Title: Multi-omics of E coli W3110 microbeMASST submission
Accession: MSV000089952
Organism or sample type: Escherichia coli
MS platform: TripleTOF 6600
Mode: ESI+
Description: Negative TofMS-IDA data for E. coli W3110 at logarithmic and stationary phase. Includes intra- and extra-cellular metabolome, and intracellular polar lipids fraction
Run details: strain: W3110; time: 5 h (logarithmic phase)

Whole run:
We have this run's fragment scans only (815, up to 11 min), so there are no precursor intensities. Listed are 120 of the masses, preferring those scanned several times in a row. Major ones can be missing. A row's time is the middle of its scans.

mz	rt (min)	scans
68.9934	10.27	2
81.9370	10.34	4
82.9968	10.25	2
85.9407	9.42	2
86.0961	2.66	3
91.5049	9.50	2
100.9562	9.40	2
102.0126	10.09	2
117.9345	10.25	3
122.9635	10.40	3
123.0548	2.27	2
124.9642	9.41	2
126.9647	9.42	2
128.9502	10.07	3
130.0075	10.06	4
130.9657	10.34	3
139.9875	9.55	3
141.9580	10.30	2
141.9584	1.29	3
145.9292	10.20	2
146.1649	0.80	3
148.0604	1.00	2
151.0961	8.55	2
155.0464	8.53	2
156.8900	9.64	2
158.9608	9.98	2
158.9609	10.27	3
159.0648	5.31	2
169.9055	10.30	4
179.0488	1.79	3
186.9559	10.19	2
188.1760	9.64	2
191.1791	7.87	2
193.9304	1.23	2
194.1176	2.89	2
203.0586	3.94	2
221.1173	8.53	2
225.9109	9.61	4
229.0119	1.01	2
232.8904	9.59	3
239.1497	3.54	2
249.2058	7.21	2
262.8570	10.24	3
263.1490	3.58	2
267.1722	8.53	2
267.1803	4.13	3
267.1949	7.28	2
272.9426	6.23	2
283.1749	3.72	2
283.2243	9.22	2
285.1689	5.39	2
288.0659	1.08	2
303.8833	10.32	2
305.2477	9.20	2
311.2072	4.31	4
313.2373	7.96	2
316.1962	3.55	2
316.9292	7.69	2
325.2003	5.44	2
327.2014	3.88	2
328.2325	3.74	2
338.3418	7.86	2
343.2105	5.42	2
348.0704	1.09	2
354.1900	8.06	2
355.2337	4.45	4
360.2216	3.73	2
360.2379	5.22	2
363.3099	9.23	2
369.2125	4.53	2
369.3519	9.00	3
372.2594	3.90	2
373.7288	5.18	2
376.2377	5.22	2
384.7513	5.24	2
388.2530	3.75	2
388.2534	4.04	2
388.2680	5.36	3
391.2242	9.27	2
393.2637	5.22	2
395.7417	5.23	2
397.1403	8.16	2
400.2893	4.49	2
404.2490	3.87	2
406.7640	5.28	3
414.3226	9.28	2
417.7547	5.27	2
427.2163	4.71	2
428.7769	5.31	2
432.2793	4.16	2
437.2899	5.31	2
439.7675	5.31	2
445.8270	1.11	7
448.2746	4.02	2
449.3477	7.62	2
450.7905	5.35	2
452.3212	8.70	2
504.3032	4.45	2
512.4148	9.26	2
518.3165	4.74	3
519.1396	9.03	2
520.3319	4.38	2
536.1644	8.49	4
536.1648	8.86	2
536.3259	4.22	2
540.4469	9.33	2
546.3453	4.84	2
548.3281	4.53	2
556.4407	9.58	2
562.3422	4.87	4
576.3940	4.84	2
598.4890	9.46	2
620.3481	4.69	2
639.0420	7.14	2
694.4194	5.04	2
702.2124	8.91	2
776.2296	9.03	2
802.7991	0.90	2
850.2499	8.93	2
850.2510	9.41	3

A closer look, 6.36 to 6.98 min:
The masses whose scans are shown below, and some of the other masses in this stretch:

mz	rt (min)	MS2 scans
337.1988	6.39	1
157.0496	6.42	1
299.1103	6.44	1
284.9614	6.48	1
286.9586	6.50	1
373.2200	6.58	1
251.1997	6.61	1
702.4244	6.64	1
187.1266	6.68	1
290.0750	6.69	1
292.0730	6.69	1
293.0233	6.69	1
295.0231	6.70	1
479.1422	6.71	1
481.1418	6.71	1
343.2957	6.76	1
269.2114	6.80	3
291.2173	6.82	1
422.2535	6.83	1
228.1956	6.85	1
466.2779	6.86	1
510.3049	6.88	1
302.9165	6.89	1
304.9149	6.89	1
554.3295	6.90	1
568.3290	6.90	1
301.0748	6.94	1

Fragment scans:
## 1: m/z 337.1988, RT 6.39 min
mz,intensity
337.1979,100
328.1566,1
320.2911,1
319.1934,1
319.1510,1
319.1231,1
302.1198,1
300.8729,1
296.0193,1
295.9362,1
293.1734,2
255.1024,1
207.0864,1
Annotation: Ion formula probably C15H25N6O3+.

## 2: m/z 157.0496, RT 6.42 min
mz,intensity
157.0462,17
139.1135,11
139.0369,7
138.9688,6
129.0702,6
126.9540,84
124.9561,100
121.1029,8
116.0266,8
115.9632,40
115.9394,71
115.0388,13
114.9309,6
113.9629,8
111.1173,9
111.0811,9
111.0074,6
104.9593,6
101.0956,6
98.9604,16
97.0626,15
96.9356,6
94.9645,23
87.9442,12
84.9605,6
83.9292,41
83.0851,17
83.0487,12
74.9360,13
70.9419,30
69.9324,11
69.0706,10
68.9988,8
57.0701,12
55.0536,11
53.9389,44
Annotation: Ion formula probably C7H9O4+. Some main peaks are unassigned, so the spectrum may be mixed.

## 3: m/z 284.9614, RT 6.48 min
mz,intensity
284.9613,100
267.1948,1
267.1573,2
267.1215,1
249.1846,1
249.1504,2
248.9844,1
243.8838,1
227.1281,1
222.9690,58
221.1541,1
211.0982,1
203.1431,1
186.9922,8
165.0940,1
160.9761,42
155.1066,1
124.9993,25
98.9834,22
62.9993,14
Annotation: Putatively Tris(2-chloroethyl) phosphate (C6H12Cl3O4P, [M+H]+): O=P(OCCCl)(OCCCl)OCCCl. Compound class: Organic acids and derivatives / Organic phosphoric acids and derivatives.

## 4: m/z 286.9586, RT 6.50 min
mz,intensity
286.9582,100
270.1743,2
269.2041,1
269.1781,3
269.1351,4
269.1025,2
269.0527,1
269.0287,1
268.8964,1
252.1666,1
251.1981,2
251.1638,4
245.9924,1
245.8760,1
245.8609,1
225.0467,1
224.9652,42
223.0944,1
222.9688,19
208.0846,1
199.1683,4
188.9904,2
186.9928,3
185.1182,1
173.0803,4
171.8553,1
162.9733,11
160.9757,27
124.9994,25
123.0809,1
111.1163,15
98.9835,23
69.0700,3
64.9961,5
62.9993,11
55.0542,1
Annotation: Ion formula probably C6H13Cl3O4P+. The selected precursor is its M+2 isotope peak.

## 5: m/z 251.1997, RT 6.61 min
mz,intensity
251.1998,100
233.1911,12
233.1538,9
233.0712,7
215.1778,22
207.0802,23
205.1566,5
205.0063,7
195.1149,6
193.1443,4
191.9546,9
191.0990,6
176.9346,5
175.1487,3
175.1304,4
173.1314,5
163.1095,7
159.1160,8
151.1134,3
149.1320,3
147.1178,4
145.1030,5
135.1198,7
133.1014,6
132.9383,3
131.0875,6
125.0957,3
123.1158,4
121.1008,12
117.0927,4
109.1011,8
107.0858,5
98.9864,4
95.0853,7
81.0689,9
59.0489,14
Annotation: Ion formula probably C16H27O2+.

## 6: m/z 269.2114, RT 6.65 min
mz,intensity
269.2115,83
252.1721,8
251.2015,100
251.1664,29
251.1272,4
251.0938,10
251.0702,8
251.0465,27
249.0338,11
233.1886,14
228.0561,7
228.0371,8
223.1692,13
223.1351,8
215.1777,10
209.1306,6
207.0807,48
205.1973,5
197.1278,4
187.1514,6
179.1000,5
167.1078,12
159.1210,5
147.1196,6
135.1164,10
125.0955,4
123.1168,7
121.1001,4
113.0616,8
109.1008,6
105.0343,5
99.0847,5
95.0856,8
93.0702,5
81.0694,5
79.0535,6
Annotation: Ion formula C16H29O3+; adduct and structure open.

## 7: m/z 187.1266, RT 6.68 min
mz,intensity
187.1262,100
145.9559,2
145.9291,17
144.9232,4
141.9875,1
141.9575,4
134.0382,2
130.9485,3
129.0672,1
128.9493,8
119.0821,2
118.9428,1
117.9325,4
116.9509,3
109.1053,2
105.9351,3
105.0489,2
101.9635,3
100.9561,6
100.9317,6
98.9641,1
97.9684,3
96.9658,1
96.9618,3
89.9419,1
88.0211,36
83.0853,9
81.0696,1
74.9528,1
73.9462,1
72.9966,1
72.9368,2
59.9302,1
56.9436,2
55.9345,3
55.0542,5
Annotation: [M+H]+ of C9H18N2S; best candidate, uncertain: 3-cyclohexyl-1,1-dimethylthiourea, CN(C)C(=S)NC1CCCCC1. This spectrum alone may not be enough to confirm it. Estimated probability 0.51.
Possible structures for C9H18N2S [M+H]+ (probability):
- 3-cyclohexyl-1,1-dimethylthiourea, CN(C)C(=S)NC1CCCCC1 (0.51)
- none of these (0.49)
Peaks:
- m/z 55.0542 C4H7+
- m/z 83.0853 C6H11+
- m/z 88.0211 C3H6NS+ loss of C6H13N
- m/z 105.0489 C3H9N2S+ loss of C6H10
- m/z 187.1262 C9H19N2S+ (precursor)

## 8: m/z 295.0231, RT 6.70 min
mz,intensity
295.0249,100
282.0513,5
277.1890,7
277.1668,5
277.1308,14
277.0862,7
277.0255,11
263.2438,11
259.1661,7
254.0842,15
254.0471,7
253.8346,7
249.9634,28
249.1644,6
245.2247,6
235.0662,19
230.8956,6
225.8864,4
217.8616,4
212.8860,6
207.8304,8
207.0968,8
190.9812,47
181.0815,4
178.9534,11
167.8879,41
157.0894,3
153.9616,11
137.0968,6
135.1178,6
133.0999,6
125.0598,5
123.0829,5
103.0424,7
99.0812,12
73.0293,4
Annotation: Losses from the precursor: C2H7N to 249.9634. Fragments with one fitting formula: 125.0598 C7H9O2+, 99.0812 C6H11O+.

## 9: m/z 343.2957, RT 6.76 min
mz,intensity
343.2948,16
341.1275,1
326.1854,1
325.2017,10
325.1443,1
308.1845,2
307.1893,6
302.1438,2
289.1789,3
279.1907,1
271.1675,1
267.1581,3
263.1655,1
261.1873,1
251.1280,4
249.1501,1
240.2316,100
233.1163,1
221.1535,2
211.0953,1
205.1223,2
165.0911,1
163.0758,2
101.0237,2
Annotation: Ion formula C19H39N2O3+; adduct and structure open. Estimated probability 0.94. Likely class: Carboxylic acids and derivatives.
Peaks:
- m/z 240.2316 C15H30NO+
- m/z 343.2948 C19H39N2O3+ (precursor)

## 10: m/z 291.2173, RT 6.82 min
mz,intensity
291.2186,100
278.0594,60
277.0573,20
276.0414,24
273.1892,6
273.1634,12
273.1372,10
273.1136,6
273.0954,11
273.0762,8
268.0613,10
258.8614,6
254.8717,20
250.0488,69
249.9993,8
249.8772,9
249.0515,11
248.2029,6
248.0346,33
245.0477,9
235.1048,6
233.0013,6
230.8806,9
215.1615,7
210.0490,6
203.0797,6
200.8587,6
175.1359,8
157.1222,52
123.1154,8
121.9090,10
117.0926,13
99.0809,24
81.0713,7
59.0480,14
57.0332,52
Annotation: Fragments with one fitting formula: 157.1222 C9H17O2+, 99.0809 C6H11O+, 59.0480 C3H7O+, 57.0332 C3H5O+.

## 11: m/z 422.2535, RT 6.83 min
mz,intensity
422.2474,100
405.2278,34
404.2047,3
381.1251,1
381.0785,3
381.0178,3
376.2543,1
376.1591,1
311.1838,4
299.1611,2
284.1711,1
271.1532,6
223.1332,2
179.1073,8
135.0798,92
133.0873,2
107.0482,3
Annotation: Losses from the precursor: NH3 to 405.2278. Formula candidates: C23H36NO6+, score 0.88. The first would be C23H32O6 as [M+NH4]+. If C23H36NO6+: assigned ions: 405.2278 C23H33O6+, 311.1838 C17H27O5+, 271.1532 C14H23O5+, 179.1073 C11H15O2+, 135.0798 C9H11O+.

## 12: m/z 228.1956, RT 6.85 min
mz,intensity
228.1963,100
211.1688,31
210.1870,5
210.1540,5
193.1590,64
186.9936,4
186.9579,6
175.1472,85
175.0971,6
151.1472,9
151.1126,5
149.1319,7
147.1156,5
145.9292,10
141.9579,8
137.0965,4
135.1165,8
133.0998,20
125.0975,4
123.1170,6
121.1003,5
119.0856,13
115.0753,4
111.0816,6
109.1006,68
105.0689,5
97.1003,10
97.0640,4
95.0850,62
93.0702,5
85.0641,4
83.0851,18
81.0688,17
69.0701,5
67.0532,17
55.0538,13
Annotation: Ion formula C13H26NO2+; adduct and structure open. Estimated probability 1.00. Likely class: Fatty Acyls.
Peaks:
- m/z 55.0538 C4H7+
- m/z 67.0532 C5H7+
- m/z 69.0701 C5H9+
- m/z 81.0688 C6H9+
- m/z 83.0851 C6H11+
- m/z 85.0641 C5H9O+
- m/z 93.0702 C7H9+
- m/z 95.0850 C7H11+
- m/z 97.0640 C6H9O+
- m/z 97.1003 C7H13+
- m/z 105.0689 C8H9+
- m/z 109.1006 C8H13+
- m/z 115.0753 C6H11O2+
- m/z 119.0856 C9H11+
- m/z 121.1003 C9H13+
- m/z 123.1170 C9H15+
- m/z 133.0998 C10H13+
- m/z 135.1165 C10H15+
- m/z 147.1156 C11H15+
- m/z 149.1319 C11H17+
- m/z 151.1472 C11H19+ loss of C2H7NO2
- m/z 175.1472 C13H19+ loss of 2 H2O + NH3
- m/z 193.1590 C13H21O+ loss of H2O + NH3
- m/z 211.1688 C13H23O2+ loss of NH3
- m/z 228.1963 C13H26NO2+ (precursor)

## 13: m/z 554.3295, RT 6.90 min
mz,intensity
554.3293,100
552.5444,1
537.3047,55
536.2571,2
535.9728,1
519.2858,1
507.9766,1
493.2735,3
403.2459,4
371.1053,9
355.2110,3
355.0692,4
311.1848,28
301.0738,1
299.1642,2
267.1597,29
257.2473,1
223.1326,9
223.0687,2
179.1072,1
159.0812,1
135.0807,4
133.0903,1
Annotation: Fragments with one fitting formula: 135.0807 C9H11O+. Formula candidates: C29H48NO9+, score 0.27; C27H49NNaO9+, score 0.14.

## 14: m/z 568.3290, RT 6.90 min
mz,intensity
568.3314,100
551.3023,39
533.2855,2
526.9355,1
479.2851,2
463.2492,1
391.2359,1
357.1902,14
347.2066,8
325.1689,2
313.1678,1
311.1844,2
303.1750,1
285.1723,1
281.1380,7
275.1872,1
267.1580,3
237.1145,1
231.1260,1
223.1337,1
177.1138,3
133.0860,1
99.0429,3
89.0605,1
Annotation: Losses from the precursor: NH3 to 551.3023. Formula candidates: C33H46NO7+, score 0.25; C30H50NO7S+, score 0.16.

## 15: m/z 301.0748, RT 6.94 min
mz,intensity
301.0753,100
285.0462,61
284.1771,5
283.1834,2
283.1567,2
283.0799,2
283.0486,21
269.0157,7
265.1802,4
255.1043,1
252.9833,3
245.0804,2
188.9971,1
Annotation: Ion formula C18H15NaOP+; adduct and structure open. This ion alone may not settle the call.

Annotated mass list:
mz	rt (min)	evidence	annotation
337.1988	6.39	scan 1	tentatively C15H25N6O3+
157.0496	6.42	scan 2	tentatively C7H9O4+ (the spectrum may be mixed)
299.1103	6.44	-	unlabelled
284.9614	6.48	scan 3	putatively Tris(2-chloroethyl) phosphate, C6H12Cl3O4P [M+H]+, usually a lab contaminant
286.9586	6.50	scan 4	perhaps an isotope peak of C6H13Cl3O4P+
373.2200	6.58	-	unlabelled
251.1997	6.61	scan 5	tentatively C16H27O2+
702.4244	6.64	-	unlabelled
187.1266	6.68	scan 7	tentatively 3-cyclohexyl-1,1-dimethylthiourea, C9H18N2S [M+H]+
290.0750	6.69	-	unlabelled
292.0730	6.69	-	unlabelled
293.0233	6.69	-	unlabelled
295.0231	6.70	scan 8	unlabelled
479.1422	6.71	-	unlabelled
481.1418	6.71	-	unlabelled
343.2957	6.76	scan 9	C19H39N2O3+
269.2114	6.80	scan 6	probably C16H29O3+
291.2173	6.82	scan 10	unlabelled
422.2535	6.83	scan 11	unlabelled
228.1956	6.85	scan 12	C13H26NO2+
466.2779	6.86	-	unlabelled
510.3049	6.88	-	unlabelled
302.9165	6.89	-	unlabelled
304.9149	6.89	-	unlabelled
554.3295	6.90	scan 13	unlabelled
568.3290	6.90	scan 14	unlabelled
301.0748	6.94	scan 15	probably C18H15NaOP+